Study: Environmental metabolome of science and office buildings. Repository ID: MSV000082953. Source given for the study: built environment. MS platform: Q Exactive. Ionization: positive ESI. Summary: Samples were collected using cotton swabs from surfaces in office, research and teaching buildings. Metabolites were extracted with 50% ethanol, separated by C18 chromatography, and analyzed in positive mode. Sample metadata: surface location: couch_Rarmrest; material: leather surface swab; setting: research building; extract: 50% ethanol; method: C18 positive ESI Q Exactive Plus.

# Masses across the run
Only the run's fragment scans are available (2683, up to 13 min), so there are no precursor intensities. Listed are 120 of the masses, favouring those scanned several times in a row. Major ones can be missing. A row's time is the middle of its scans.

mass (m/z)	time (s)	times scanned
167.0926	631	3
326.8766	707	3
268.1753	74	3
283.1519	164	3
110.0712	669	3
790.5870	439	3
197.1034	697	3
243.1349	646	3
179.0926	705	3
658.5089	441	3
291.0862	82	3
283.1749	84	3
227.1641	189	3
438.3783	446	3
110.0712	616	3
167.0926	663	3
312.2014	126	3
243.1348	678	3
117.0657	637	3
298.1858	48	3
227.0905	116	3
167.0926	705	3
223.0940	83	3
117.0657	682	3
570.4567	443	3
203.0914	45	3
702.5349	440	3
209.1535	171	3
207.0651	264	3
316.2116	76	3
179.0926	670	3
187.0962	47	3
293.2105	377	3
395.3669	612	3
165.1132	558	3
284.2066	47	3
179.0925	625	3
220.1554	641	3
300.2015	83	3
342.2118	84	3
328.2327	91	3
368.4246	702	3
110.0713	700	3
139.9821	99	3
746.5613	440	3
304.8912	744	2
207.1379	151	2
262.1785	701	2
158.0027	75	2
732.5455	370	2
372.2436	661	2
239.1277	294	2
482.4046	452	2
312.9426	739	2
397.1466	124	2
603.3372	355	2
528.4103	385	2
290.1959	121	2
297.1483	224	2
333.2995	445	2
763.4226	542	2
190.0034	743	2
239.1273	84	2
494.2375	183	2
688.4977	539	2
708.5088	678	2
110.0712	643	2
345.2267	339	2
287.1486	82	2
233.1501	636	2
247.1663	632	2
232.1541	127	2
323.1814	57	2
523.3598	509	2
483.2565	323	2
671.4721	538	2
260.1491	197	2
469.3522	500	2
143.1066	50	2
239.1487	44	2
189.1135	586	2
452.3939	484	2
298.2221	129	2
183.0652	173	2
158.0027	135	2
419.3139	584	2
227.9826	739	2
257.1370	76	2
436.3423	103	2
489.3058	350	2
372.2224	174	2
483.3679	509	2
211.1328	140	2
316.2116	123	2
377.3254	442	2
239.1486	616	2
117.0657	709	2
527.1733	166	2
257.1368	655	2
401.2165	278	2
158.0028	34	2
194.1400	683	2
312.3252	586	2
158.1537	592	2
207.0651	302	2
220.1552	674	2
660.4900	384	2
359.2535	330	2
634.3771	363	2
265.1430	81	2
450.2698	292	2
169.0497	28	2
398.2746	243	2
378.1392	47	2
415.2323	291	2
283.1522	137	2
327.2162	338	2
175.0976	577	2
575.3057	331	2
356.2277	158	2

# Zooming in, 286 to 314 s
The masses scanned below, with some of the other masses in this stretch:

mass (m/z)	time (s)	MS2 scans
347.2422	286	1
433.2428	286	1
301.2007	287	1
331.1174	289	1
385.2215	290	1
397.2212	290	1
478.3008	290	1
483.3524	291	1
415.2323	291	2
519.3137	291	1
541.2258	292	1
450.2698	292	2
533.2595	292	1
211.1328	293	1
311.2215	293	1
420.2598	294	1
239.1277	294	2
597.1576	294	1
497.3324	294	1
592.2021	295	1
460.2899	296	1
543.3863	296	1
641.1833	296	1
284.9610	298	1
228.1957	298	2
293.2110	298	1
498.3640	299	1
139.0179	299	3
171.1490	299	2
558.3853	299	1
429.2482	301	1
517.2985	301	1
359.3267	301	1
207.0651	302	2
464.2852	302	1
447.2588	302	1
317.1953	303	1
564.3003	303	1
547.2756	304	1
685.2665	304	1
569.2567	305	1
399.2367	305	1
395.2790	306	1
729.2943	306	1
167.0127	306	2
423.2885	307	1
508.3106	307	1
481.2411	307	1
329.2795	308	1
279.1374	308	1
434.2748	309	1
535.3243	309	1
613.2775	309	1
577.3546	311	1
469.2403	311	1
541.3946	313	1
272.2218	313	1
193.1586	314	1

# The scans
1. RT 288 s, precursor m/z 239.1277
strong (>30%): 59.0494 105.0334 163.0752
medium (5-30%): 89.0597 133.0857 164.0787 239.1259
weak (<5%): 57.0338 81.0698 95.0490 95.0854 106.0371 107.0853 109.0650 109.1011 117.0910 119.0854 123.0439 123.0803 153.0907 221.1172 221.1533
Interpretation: Ion C13H19O4+, likely [M+H]+ of C13H18O4; structure open. (p = 0.99).
Peak formulas, by exact mass: m/z 239.1259 C13H19O4+ (precursor); m/z 221.1172 C13H17O3+ (H2O lost); m/z 163.0752 C10H11O2+ (C3H8O2 lost); m/z 153.0907 C9H13O2+ (C4H6O2 lost); m/z 133.0857 C6H13O3+ (C7H6O lost); m/z 105.0334 C7H5O+ (C6H14O3 lost); m/z 95.0854 C7H11+ (C6H8O4 lost); m/z 95.0490 C6H7O+ (C7H12O3 lost); m/z 89.0597 C4H9O2+ (C9H10O2 lost); m/z 59.0494 C3H7O+ (C10H12O3 lost)
Possible structures for C13H18O4 [M+H]+ (probability): 1-(2-hydroxypropoxy)propan-2-yl benzoate, CC(O)COCC(C)OC(=O)c1ccccc1 0.10; other 0.90

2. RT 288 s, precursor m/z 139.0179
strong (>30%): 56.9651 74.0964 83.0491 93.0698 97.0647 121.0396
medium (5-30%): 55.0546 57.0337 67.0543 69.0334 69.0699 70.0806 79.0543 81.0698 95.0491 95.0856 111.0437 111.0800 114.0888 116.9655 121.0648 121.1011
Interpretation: Low-mass fragments fit 57.0337 C3H5O+, 55.0546 C4H7+.

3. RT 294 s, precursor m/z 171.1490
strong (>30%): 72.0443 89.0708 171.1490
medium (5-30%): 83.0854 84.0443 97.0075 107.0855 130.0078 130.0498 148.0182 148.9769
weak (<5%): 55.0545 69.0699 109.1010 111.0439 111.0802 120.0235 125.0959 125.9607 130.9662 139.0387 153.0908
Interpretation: Ion C9H19N2O+, likely [M+H]+ of C9H18N2O; structure open. (p = 0.89).
Peak formulas, by exact mass: m/z 171.1490 C9H19N2O+ (precursor); m/z 125.0959 C8H13O+ (CH6N2 lost); m/z 111.0802 C7H11O+ (C2H8N2 lost); m/z 109.1010 C8H13+ (CH6N2O lost); m/z 107.0855 C8H11+; m/z 89.0708 C3H9N2O+ (C6H10 lost); m/z 84.0443 C4H6NO+ (C5H13N lost); m/z 83.0854 C6H11+ (C3H8N2O lost); m/z 72.0443 C3H6NO+ (C6H13N lost); m/z 69.0699 C5H9+ (C4H10N2O lost); m/z 55.0545 C4H7+ (C5H12N2O lost)
Possible structures for C9H18N2O [M+H]+ (probability): 3-Cyclohexyl-1,1-dimethylurea, CN(C)C(=O)NC1CCCCC1 0.14; other 0.86

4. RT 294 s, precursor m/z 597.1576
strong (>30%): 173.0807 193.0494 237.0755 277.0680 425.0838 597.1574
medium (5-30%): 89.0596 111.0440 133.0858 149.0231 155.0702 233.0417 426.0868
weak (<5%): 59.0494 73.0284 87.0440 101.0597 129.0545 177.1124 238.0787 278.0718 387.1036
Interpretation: Ion formula probably C28H30NaO13+. (p = 0.57).
Peak formulas, by exact mass: m/z 597.1574 C28H30NaO13+ (precursor); m/z 425.0838 C20H18NaO9+ (C8H12O4 lost); m/z 387.1036 C18H20NaO8+; m/z 277.0680 C12H14NaO6+; m/z 237.0755 C12H13O5+; m/z 233.0417 C10H10NaO5+; m/z 193.0494 C10H9O4+; m/z 177.1124 C8H17O4+; m/z 173.0807 C8H13O4+; m/z 155.0702 C8H11O3+; m/z 149.0231 C8H5O3+; m/z 133.0858 C6H13O3+; m/z 111.0440 C6H7O2+; m/z 101.0597 C5H9O2+; m/z 89.0596 C4H9O2+; m/z 87.0440 C4H7O2+; m/z 73.0284 C3H5O2+; m/z 59.0494 C3H7O+

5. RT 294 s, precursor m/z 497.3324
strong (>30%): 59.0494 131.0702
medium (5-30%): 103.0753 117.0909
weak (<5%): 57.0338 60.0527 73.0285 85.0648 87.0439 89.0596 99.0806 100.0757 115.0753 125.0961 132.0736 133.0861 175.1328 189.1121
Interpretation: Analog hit: PPG (8) | CC(O)COC(C)COC(C)COC(C)COC(C)COC(C)COC(C)COC(C)CO | [M+H]+ | delta +13.9793 | +O -H2. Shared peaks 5, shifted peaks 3. That gives C24H48O10 ([M+H]+). Most simply CH2 oxidized to a carbonyl, position undetermined. The formula is firmer than the structure.
Peak formulas, by exact mass: m/z 189.1121 C9H17O4+; m/z 175.1328 C9H19O3+; m/z 131.0702 C6H11O3+; m/z 117.0909 C6H13O2+; m/z 115.0753 C6H11O2+; m/z 99.0806 C6H11O+; m/z 73.0285 C3H5O2+; m/z 59.0494 C3H7O+; m/z 57.0338 C3H5O+

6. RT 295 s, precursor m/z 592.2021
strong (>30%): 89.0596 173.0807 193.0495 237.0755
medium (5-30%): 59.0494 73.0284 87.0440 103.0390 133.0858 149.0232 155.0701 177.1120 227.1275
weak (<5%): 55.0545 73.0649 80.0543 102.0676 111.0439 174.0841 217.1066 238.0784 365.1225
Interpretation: Ion formula probably C28H34NO13+. (p = 0.76).
Peak formulas, by exact mass: m/z 365.1225 C18H21O8+; m/z 237.0755 C12H13O5+; m/z 227.1275 C12H19O4+; m/z 217.1066 C10H17O5+; m/z 193.0495 C10H9O4+; m/z 177.1120 C8H17O4+; m/z 173.0807 C8H13O4+; m/z 155.0701 C8H11O3+; m/z 149.0232 C8H5O3+; m/z 133.0858 C6H13O3+; m/z 111.0439 C6H7O2+; m/z 103.0390 C4H7O3+; m/z 89.0596 C4H9O2+; m/z 87.0440 C4H7O2+; m/z 73.0649 C4H9O+; m/z 73.0284 C3H5O2+; m/z 59.0494 C3H7O+

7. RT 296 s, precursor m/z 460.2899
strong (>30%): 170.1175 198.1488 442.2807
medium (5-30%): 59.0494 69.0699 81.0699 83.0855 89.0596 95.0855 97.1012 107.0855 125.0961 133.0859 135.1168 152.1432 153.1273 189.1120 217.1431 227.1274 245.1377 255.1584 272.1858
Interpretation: Ion formula probably C23H42NO8+. (p = 0.90).
Peak formulas, by exact mass: m/z 442.2807 C23H40NO7+ (H2O lost); m/z 272.1858 C14H26NO4+ (C9H16O4 lost); m/z 255.1584 C14H23O4+; m/z 245.1377 C12H21O5+; m/z 227.1274 C12H19O4+; m/z 217.1431 C11H21O4+; m/z 198.1488 C11H20NO2+; m/z 189.1120 C9H17O4+; m/z 170.1175 C9H16NO2+; m/z 153.1273 C10H17O+; m/z 152.1432 C10H18N+; m/z 135.1168 C10H15+; m/z 133.0859 C6H13O3+; m/z 125.0961 C8H13O+; m/z 107.0855 C8H11+; m/z 97.1012 C7H13+; m/z 95.0855 C7H11+; m/z 89.0596 C4H9O2+; m/z 83.0855 C6H11+; m/z 81.0699 C6H9+; m/z 69.0699 C5H9+; m/z 59.0494 C3H7O+

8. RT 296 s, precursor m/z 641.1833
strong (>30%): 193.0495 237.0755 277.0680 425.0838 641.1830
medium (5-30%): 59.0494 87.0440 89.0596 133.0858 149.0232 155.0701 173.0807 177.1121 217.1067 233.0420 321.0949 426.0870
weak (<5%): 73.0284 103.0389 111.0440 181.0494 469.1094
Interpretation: Ion formula probably C30H34NaO14+. (p = 0.58).
Peak formulas, by exact mass: m/z 641.1830 C30H34NaO14+ (precursor); m/z 469.1094 C22H22NaO10+ (C8H12O4 lost); m/z 425.0838 C20H18NaO9+; m/z 321.0949 C14H18NaO7+; m/z 277.0680 C12H14NaO6+; m/z 237.0755 C12H13O5+; m/z 233.0420 C10H10NaO5+; m/z 217.1067 C10H17O5+; m/z 193.0495 C10H9O4+; m/z 181.0494 C9H9O4+; m/z 177.1121 C8H17O4+; m/z 173.0807 C8H13O4+; m/z 155.0701 C8H11O3+; m/z 149.0232 C8H5O3+; m/z 133.0858 C6H13O3+; m/z 111.0440 C6H7O2+; m/z 103.0389 C4H7O3+; m/z 89.0596 C4H9O2+; m/z 87.0440 C4H7O2+; m/z 73.0284 C3H5O2+; m/z 59.0494 C3H7O+

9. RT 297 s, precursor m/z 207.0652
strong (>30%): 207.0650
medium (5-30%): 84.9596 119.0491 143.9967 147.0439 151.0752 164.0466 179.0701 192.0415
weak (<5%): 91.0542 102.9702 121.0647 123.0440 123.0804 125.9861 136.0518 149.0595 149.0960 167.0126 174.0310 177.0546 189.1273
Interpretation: Composition C11H11O4+; not identified further. (p = 1.00).
Peak formulas, by exact mass: m/z 207.0650 C11H11O4+ (precursor); m/z 192.0415 C10H8O4+•; m/z 179.0701 C10H11O3+ (CO lost); m/z 177.0546 C10H9O3+ (CH2O lost); m/z 164.0466 C9H8O3+•; m/z 151.0752 C9H11O2+ (C2O2 lost); m/z 149.0595 C9H9O2+ (C2H2O2 lost); m/z 147.0439 C9H7O2+ (C2H4O2 lost); m/z 136.0518 C8H8O2+•; m/z 123.0804 C8H11O+ (C3O3 lost); m/z 123.0440 C7H7O2+ (C4H4O2 lost); m/z 121.0647 C8H9O+ (C3H2O3 lost); m/z 119.0491 C8H7O+ (C3H4O3 lost); m/z 91.0542 C7H7+ (C4H4O4 lost)

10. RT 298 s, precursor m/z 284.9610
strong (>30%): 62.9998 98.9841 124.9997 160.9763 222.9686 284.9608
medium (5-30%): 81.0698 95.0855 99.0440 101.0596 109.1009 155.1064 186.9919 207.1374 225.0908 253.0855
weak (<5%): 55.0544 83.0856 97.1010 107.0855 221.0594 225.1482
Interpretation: Level 3: C6H12Cl3O4P | [M+H]+ | Tris(2-chloroethyl) phosphate or isomer | O=P(OCCCl)(OCCCl)OCCCl

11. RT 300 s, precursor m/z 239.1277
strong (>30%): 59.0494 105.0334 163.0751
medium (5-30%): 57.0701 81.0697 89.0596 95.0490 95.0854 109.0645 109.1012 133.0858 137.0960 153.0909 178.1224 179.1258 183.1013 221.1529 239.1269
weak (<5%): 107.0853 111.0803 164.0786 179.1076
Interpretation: Ion C13H19O4+, likely [M+H]+ of C13H18O4; structure open. (p = 0.93).
Peak formulas, by exact mass: m/z 239.1269 C13H19O4+ (precursor); m/z 183.1013 C10H15O3+ (C3H4O lost); m/z 163.0751 C10H11O2+ (C3H8O2 lost); m/z 153.0909 C9H13O2+ (C4H6O2 lost); m/z 137.0960 C9H13O+ (C4H6O3 lost); m/z 133.0858 C6H13O3+ (C7H6O lost); m/z 111.0803 C7H11O+ (C6H8O3 lost); m/z 109.1012 C8H13+ (C5H6O4 lost); m/z 109.0645 C7H9O+ (C6H10O3 lost); m/z 107.0853 C8H11+ (C5H8O4 lost); m/z 105.0334 C7H5O+ (C6H14O3 lost); m/z 95.0854 C7H11+ (C6H8O4 lost); m/z 95.0490 C6H7O+ (C7H12O3 lost); m/z 89.0596 C4H9O2+ (C9H10O2 lost); m/z 81.0697 C6H9+ (C7H10O4 lost); m/z 59.0494 C3H7O+ (C10H12O3 lost); m/z 57.0701 C4H9+ (C9H10O4 lost)

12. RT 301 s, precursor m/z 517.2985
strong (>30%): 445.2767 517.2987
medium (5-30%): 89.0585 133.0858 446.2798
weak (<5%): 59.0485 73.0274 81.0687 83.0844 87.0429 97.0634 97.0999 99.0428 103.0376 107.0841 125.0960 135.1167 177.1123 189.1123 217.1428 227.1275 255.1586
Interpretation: Ion formula probably C22H41N6O8+. This spectrum alone may not be enough to confirm it. (p = 0.69).
Peak formulas, by exact mass: m/z 517.2987 C22H41N6O8+ (precursor); m/z 445.2767 C19H37N6O6+ (C3H4O2 lost); m/z 217.1428 C11H21O4+; m/z 189.1123 C9H17O4+; m/z 133.0858 C6H13O3+; m/z 125.0960 C8H13O+; m/z 59.0485 C3H7O+

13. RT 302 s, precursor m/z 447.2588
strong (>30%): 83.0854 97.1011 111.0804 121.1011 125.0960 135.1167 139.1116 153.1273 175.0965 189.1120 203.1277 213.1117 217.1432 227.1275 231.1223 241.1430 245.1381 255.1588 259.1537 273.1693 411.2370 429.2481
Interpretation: Ion formula probably C22H39O9+. (p = 0.58).
Peak formulas, by exact mass: m/z 429.2481 C22H37O8+ (H2O lost); m/z 411.2370 C22H35O7+ (2 H2O lost); m/z 273.1693 C14H25O5+ (C8H14O4 lost); m/z 259.1537 C13H23O5+ (C9H16O4 lost); m/z 255.1588 C14H23O4+ (C8H16O5 lost); m/z 245.1381 C12H21O5+; m/z 241.1430 C13H21O4+; m/z 231.1223 C11H19O5+; m/z 227.1275 C12H19O4+; m/z 217.1432 C11H21O4+; m/z 213.1117 C11H17O4+; m/z 203.1277 C10H19O4+; m/z 189.1120 C9H17O4+; m/z 175.0965 C8H15O4+; m/z 153.1273 C10H17O+; m/z 139.1116 C9H15O+; m/z 135.1167 C10H15+; m/z 125.0960 C8H13O+; m/z 121.1011 C9H13+; m/z 111.0804 C7H11O+; m/z 97.1011 C7H13+; m/z 83.0854 C6H11+

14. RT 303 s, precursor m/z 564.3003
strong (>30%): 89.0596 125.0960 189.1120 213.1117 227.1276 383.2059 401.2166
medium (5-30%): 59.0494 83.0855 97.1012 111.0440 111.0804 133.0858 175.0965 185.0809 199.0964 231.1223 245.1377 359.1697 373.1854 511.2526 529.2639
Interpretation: Ion C26H46NO12+, likely [M+NH4]+ of C26H42O12; structure open. (p = 0.80).
Peak formulas, by exact mass: m/z 529.2639 C26H41O11+ (H2O + NH3 lost); m/z 511.2526 C26H39O10+ (2 H2O + NH3 lost); m/z 401.2166 C20H33O8+ (C6H13NO4 lost); m/z 383.2059 C20H31O7+ (C6H15NO5 lost); m/z 373.1854 C18H29O8+ (C8H17NO4 lost); m/z 359.1697 C17H27O8+; m/z 245.1377 C12H21O5+; m/z 231.1223 C11H19O5+; m/z 227.1276 C12H19O4+; m/z 213.1117 C11H17O4+; m/z 199.0964 C10H15O4+; m/z 189.1120 C9H17O4+; m/z 185.0809 C9H13O4+; m/z 175.0965 C8H15O4+; m/z 133.0858 C6H13O3+; m/z 125.0960 C8H13O+; m/z 111.0804 C7H11O+; m/z 111.0440 C6H7O2+; m/z 97.1012 C7H13+; m/z 89.0596 C4H9O2+; m/z 83.0855 C6H11+; m/z 59.0494 C3H7O+

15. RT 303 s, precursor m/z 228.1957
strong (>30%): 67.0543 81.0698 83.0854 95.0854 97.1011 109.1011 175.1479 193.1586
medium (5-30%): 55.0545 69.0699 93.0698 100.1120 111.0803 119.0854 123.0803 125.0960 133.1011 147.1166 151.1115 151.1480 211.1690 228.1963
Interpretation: Composition C13H26NO2+; not identified further. (p = 1.00).
Peak formulas, by exact mass: m/z 228.1963 C13H26NO2+ (precursor); m/z 211.1690 C13H23O2+ (NH3 lost); m/z 193.1586 C13H21O+ (H2O + NH3 lost); m/z 175.1479 C13H19+ (2 H2O + NH3 lost); m/z 151.1480 C11H19+ (C2H7NO2 lost); m/z 151.1115 C10H15O+; m/z 147.1166 C11H15+; m/z 133.1011 C10H13+; m/z 125.0960 C8H13O+ (C5H13NO lost); m/z 123.0803 C8H11O+; m/z 119.0854 C9H11+; m/z 111.0803 C7H11O+ (C6H15NO lost); m/z 109.1011 C8H13+ (C5H13NO2 lost); m/z 100.1120 C6H14N+ (C7H12O2 lost); m/z 97.1011 C7H13+ (C6H13NO2 lost); m/z 95.0854 C7H11+ (C6H15NO2 lost); m/z 93.0698 C7H9+; m/z 83.0854 C6H11+ (C7H15NO2 lost); m/z 81.0698 C6H9+ (C7H17NO2 lost); m/z 69.0699 C5H9+ (C8H17NO2 lost); m/z 67.0543 C5H7+ (C8H19NO2 lost); m/z 55.0545 C4H7+ (C9H19NO2 lost)

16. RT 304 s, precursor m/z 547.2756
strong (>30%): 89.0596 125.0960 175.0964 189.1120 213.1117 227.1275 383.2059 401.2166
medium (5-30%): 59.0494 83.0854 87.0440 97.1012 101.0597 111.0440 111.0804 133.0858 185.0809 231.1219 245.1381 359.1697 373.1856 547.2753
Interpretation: Elutes with scan 14, and together they fit one molecule, C26H42O12, as [M+NH4]+ there and [M+H]+ here. The ion is then C26H43O12+.
Peak formulas, by exact mass: m/z 547.2753 C26H43O12+ (precursor); m/z 401.2166 C20H33O8+ (C6H10O4 lost); m/z 383.2059 C20H31O7+ (C6H12O5 lost); m/z 373.1856 C18H29O8+ (C8H14O4 lost); m/z 359.1697 C17H27O8+ (C9H16O4 lost); m/z 245.1381 C12H21O5+; m/z 231.1219 C11H19O5+; m/z 227.1275 C12H19O4+; m/z 213.1117 C11H17O4+; m/z 189.1120 C9H17O4+; m/z 185.0809 C9H13O4+; m/z 175.0964 C8H15O4+; m/z 133.0858 C6H13O3+; m/z 125.0960 C8H13O+; m/z 111.0804 C7H11O+; m/z 111.0440 C6H7O2+; m/z 101.0597 C5H9O2+; m/z 97.1012 C7H13+; m/z 89.0596 C4H9O2+; m/z 87.0440 C4H7O2+; m/z 83.0854 C6H11+; m/z 59.0494 C3H7O+

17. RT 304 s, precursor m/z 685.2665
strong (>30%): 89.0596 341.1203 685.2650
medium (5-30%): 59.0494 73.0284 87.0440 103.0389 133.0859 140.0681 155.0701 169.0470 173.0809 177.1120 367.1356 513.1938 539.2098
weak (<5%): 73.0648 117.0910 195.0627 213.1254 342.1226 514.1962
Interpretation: Ion C30H46NaO16+, likely [M+Na]+ of C30H46O16; structure open. (p = 0.85). Likely class: Carboxylic acids and derivatives. This scan alone may not settle the call.
Peak formulas, by exact mass: m/z 685.2650 C30H46NaO16+ (precursor); m/z 539.2098 C24H36NaO12+ (C6H10O4 lost); m/z 513.1938 C22H34NaO12+ (C8H12O4 lost); m/z 367.1356 C16H24NaO8+; m/z 341.1203 C14H22NaO8+; m/z 213.1254 C13H18NaO+; m/z 195.0627 C8H12NaO4+; m/z 177.1120 C8H17O4+; m/z 173.0809 C8H13O4+; m/z 169.0470 C6H10NaO4+; m/z 155.0701 C8H11O3+; m/z 133.0859 C6H13O3+; m/z 117.0910 C6H13O2+; m/z 103.0389 C4H7O3+; m/z 89.0596 C4H9O2+; m/z 87.0440 C4H7O2+; m/z 73.0648 C4H9O+; m/z 73.0284 C3H5O2+; m/z 59.0494 C3H7O+
Possible structures for C30H46O16 [M+Na]+ (probability): O=C(O)CCCCC(=O)OCCOC(=O)CCCCC(=O)OCCOC(=O)CCCCC(=O)OCCOC(=O)CCCCC(=O)O (in silico) 0.15; other 0.85

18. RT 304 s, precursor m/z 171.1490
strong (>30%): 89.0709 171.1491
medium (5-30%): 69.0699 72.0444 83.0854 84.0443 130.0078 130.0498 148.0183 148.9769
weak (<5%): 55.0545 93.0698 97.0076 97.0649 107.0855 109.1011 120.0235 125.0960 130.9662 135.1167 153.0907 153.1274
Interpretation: Ion C9H19N2O+, likely [M+H]+ of C9H18N2O; structure open. (p = 0.90).
Peak formulas, by exact mass: m/z 171.1491 C9H19N2O+ (precursor); m/z 125.0960 C8H13O+ (CH6N2 lost); m/z 109.1011 C8H13+ (CH6N2O lost); m/z 107.0855 C8H11+; m/z 97.0649 C6H9O+ (C3H10N2 lost); m/z 93.0698 C7H9+; m/z 89.0709 C3H9N2O+ (C6H10 lost); m/z 84.0443 C4H6NO+ (C5H13N lost); m/z 83.0854 C6H11+ (C3H8N2O lost); m/z 72.0444 C3H6NO+ (C6H13N lost); m/z 69.0699 C5H9+ (C4H10N2O lost); m/z 55.0545 C4H7+ (C5H12N2O lost)
Possible structures for C9H18N2O [M+H]+ (probability): 3-Cyclohexyl-1,1-dimethylurea, CN(C)C(=O)NC1CCCCC1 0.14; other 0.86

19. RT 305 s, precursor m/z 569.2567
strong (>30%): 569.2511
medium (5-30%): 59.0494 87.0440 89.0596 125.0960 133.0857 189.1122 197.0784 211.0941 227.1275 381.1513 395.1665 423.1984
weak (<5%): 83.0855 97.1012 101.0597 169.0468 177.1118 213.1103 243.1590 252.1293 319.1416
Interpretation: Comes out with scan 14, and together they fit one molecule, C26H42O12, as [M+NH4]+ there and [M+Na]+ here. From this scan alone: Mass differences fit C6H10O4 to 423.1984. Low-mass fragments fit 133.0857 C6H13O3+, 125.0960 C8H13O+, 101.0597 C5H9O2+, 97.1012 C7H13+, 89.0596 C4H9O2+, 87.0440 C4H7O2+, 83.0855 C6H11+, 59.0494 C3H7O+. Ranked ion formulas (unconfirmed): C26H42NaO12+ 0.27.

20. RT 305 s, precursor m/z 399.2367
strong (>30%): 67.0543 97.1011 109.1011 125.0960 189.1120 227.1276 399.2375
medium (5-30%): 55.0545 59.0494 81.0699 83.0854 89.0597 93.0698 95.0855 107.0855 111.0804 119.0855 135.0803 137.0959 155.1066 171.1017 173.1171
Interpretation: Ion C21H35O7+, likely [M+H]+ of C21H34O7; structure open. (p = 0.72).
Peak formulas, by exact mass: m/z 399.2375 C21H35O7+ (precursor); m/z 227.1276 C12H19O4+ (C9H16O3 lost); m/z 189.1120 C9H17O4+; m/z 173.1171 C9H17O3+; m/z 171.1017 C9H15O3+; m/z 155.1066 C9H15O2+; m/z 137.0959 C9H13O+; m/z 135.0803 C9H11O+; m/z 125.0960 C8H13O+; m/z 119.0855 C9H11+; m/z 111.0804 C7H11O+; m/z 109.1011 C8H13+; m/z 107.0855 C8H11+; m/z 97.1011 C7H13+; m/z 95.0855 C7H11+; m/z 93.0698 C7H9+; m/z 89.0597 C4H9O2+; m/z 83.0854 C6H11+; m/z 81.0699 C6H9+; m/z 67.0543 C5H7+; m/z 59.0494 C3H7O+; m/z 55.0545 C4H7+

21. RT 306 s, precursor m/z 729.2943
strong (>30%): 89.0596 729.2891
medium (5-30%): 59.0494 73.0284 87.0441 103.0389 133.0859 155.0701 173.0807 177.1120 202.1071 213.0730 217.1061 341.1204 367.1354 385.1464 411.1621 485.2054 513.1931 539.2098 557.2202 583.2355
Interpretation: Ion C32H50NaO17+, likely [M+Na]+ of C32H50O17; structure open. (p = 0.87). Likely class: Carboxylic acids and derivatives. This scan alone may not settle the call.
Peak formulas, by exact mass: m/z 729.2891 C32H50NaO17+ (precursor); m/z 583.2355 C26H40NaO13+ (C6H10O4 lost); m/z 513.1931 C22H34NaO12+; m/z 411.1621 C18H28NaO9+; m/z 385.1464 C16H26NaO9+; m/z 367.1354 C16H24NaO8+; m/z 341.1204 C14H22NaO8+; m/z 217.1061 C10H17O5+; m/z 213.0730 C8H14NaO5+; m/z 177.1120 C8H17O4+; m/z 173.0807 C8H13O4+; m/z 155.0701 C8H11O3+; m/z 133.0859 C6H13O3+; m/z 103.0389 C4H7O3+; m/z 89.0596 C4H9O2+; m/z 87.0441 C4H7O2+; m/z 73.0284 C3H5O2+; m/z 59.0494 C3H7O+

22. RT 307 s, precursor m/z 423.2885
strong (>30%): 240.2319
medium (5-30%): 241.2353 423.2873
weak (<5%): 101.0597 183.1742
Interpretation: [M+H]+ of C20H42N2O5S; probably CCCCCCCCCCCC(=O)NCCC[N+](C)(C)CC(O)CS(=O)(=O)[O-] or a near isomer. (p = 0.77).
Peak formulas, by exact mass: m/z 423.2873 C20H43N2O5S+ (precursor); m/z 240.2319 C15H30NO+ (C5H13NO4S lost)

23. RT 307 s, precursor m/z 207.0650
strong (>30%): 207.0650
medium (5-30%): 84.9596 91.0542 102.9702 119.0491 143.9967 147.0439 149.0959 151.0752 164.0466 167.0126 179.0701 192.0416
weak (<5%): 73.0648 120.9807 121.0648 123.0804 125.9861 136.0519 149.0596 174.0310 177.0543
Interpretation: Ion C11H11O4+, likely [M+H]+ of C11H10O4; structure open. (p = 0.96).
Peak formulas, by exact mass: m/z 207.0650 C11H11O4+ (precursor); m/z 192.0416 C10H8O4+•; m/z 179.0701 C10H11O3+ (CO lost); m/z 177.0543 C10H9O3+ (CH2O lost); m/z 174.0310 C10H6O3+•; m/z 164.0466 C9H8O3+•; m/z 151.0752 C9H11O2+ (C2O2 lost); m/z 149.0596 C9H9O2+ (C2H2O2 lost); m/z 147.0439 C9H7O2+ (C2H4O2 lost); m/z 136.0519 C8H8O2+•; m/z 123.0804 C8H11O+ (C3O3 lost); m/z 121.0648 C8H9O+ (C3H2O3 lost); m/z 119.0491 C8H7O+ (C3H4O3 lost); m/z 91.0542 C7H7+ (C4H4O4 lost)

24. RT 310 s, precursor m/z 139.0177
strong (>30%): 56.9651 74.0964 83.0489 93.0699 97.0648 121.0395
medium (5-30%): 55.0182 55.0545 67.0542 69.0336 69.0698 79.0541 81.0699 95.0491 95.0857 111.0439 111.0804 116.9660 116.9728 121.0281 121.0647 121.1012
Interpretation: Low-mass fragments fit 55.0545 C4H7+.

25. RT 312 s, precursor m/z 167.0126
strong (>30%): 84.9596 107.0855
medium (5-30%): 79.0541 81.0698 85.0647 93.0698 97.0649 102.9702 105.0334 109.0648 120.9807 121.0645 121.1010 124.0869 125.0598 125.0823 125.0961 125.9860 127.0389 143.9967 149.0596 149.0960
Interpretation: Likely calcium adduct ion: CaC5H7N2O2+. (p = 0.54)

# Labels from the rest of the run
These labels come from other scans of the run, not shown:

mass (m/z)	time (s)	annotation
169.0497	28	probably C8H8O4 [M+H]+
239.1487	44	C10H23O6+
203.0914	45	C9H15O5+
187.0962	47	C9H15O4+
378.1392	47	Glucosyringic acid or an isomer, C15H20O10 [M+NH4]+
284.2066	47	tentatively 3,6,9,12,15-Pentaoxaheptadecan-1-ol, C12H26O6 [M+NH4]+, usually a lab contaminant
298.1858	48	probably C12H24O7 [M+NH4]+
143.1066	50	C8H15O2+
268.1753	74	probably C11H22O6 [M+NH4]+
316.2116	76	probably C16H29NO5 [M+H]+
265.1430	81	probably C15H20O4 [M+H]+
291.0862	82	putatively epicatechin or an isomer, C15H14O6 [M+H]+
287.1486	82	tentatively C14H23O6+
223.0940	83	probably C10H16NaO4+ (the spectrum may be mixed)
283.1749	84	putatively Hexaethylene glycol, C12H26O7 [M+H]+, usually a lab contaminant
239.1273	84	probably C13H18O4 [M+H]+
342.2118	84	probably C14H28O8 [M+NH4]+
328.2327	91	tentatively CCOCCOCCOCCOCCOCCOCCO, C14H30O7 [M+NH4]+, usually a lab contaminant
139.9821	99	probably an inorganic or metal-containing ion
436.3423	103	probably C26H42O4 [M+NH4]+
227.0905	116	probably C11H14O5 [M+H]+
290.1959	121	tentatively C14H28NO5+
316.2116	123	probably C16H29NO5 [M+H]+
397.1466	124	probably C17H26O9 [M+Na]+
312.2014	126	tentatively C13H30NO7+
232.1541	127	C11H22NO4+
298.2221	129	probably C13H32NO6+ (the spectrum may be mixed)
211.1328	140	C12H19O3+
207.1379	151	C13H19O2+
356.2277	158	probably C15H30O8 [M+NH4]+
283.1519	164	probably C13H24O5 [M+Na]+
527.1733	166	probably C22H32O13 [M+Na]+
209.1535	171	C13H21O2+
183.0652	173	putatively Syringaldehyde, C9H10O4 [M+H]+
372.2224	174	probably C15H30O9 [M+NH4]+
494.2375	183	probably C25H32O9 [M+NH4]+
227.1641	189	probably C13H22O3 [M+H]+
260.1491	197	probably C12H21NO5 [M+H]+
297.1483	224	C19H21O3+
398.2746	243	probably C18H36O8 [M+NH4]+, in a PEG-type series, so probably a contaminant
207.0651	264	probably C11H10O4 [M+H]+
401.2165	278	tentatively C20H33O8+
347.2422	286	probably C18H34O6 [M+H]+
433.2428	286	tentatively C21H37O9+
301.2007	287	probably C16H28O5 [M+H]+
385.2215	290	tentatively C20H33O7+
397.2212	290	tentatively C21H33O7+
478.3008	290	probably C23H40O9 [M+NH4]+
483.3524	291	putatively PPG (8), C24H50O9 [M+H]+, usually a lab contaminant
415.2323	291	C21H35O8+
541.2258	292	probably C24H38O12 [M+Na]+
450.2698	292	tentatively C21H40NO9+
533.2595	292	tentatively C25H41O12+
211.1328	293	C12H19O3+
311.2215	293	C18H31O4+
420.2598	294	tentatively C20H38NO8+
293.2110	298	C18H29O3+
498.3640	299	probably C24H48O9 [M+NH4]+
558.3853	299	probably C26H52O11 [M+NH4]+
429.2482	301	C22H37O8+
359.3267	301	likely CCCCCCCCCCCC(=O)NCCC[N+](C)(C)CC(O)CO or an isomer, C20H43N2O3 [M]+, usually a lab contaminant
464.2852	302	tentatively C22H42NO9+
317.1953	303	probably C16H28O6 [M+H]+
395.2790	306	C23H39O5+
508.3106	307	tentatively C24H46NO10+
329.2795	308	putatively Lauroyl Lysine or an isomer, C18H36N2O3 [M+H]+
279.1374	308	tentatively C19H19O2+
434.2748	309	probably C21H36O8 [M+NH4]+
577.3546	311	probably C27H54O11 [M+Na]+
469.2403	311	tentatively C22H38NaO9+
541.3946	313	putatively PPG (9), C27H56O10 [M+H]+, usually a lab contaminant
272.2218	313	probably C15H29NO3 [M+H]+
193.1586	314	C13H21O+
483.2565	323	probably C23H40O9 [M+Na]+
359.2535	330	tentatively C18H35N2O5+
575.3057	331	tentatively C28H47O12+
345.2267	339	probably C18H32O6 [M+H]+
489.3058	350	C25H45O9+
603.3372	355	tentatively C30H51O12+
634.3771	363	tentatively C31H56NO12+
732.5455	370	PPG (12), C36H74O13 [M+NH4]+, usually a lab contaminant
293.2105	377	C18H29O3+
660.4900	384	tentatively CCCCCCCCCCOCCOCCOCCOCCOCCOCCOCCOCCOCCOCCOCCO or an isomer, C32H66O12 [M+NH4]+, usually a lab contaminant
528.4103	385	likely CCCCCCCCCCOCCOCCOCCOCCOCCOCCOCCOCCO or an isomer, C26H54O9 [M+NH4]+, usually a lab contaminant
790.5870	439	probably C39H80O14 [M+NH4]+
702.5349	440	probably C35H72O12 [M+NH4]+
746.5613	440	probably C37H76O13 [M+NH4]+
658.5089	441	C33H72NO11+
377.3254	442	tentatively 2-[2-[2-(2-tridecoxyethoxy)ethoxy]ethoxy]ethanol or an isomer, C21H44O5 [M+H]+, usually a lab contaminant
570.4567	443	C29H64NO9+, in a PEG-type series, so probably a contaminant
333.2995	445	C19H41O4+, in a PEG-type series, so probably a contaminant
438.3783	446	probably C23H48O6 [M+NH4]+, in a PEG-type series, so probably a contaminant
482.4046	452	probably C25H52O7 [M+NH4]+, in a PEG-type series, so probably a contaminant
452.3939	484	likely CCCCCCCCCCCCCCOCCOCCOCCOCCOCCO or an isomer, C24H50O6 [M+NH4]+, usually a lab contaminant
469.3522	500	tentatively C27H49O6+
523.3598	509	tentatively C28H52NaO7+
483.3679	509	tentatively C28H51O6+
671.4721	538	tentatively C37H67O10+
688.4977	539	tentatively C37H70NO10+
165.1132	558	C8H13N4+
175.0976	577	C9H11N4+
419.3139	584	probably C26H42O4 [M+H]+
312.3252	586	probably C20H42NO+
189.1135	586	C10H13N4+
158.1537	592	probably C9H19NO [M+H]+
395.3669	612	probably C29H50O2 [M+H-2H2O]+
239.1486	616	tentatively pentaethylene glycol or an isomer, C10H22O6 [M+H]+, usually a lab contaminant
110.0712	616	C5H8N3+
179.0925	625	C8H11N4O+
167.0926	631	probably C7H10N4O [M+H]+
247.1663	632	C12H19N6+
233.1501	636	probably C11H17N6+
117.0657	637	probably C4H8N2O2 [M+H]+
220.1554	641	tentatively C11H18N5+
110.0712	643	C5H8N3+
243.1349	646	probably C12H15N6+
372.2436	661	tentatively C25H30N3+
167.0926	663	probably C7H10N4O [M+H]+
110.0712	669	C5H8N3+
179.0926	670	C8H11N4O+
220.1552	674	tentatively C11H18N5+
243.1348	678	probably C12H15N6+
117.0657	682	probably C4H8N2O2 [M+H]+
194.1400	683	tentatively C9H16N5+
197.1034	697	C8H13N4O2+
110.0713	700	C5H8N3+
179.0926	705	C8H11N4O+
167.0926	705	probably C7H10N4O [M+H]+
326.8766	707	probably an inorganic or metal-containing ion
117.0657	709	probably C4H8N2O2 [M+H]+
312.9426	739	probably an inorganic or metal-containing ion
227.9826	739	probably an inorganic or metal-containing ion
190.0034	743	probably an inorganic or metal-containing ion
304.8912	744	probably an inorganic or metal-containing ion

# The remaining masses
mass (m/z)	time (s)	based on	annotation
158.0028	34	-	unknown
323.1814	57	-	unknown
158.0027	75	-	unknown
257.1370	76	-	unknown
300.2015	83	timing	probably [M+NH4]+ of the molecule that gives 283.1749 (putatively Hexaethylene glycol), usually a lab contaminant
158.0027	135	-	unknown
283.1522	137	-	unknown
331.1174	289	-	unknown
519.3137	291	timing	probably [M+Na]+ of the molecule that gives 497.3324 (C24H48O10)
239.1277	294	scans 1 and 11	probably C13H18O4 [M+H]+
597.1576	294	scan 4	tentatively C28H30NaO13+
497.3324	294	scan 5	probably C24H48O10 [M+H]+
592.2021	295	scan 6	tentatively C28H34NO13+
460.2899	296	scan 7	tentatively C23H42NO8+
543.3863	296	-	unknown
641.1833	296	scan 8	tentatively C30H34NaO14+
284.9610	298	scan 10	tentatively Tris(2-chloroethyl) phosphate or an isomer, C6H12Cl3O4P [M+H]+, usually a lab contaminant
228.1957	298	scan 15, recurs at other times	C13H26NO2+ (perhaps background, or a peak's tail)
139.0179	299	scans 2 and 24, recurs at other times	unknown (perhaps background, or a peak's tail)
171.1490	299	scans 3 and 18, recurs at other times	probably C9H18N2O [M+H]+ (perhaps background, or a peak's tail)
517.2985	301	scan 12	tentatively C22H41N6O8+
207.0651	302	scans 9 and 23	probably C11H10O4 [M+H]+
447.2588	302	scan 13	tentatively C22H39O9+
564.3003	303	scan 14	probably C26H42O12 [M+NH4]+
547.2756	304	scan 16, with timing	probably [M+H]+ of the molecule that gives 564.3003 (C26H42O12)
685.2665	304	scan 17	probably C30H46O16 [M+Na]+
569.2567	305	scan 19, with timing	probably [M+Na]+ of the molecule that gives 564.3003 (C26H42O12)
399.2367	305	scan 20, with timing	probably [M+H-H2O]+ of the molecule that gives 434.2748 (C21H36O8)
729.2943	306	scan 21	probably C32H50O17 [M+Na]+
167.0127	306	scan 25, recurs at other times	probably a calcium adduct ion (perhaps background, or a peak's tail)
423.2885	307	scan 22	likely CCCCCCCCCCCC(=O)NCCC[N+](C)(C)CC(O)CS(=O)(=O)[O-] or an isomer, C20H42N2O5S [M+H]+, usually a lab contaminant
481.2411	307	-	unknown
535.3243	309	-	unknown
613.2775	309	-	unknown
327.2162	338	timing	probably [M+H-H2O]+ of the molecule that gives 345.2267 (C18H32O6)
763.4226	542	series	probably an ethoxylated polymer, in a series with steps of C2H4O
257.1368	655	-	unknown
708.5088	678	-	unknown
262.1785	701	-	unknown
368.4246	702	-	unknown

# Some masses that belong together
- At 84 s, 2 masses probably come from one molecule, putatively Hexaethylene glycol (C12H26O7), usually a lab contaminant: 283.1749 [M+H]+ and 300.2015 [M+NH4]+.
- At 294 s, 2 masses probably come from one molecule, C24H48O10: 497.3324 [M+H]+ and 519.3137 [M+Na]+.
- At 303 s, 3 masses probably come from one molecule, C26H42O12: 564.3003 [M+NH4]+, 547.2756 [M+H]+ and 569.2567 [M+Na]+.
- At 309 s, 2 masses probably come from one molecule, C21H36O8: 434.2748 [M+NH4]+ and 399.2367 [M+H-H2O]+.
- At 339 s, 2 masses probably come from one molecule, C18H32O6: 345.2267 [M+H]+ and 327.2162 [M+H-H2O]+.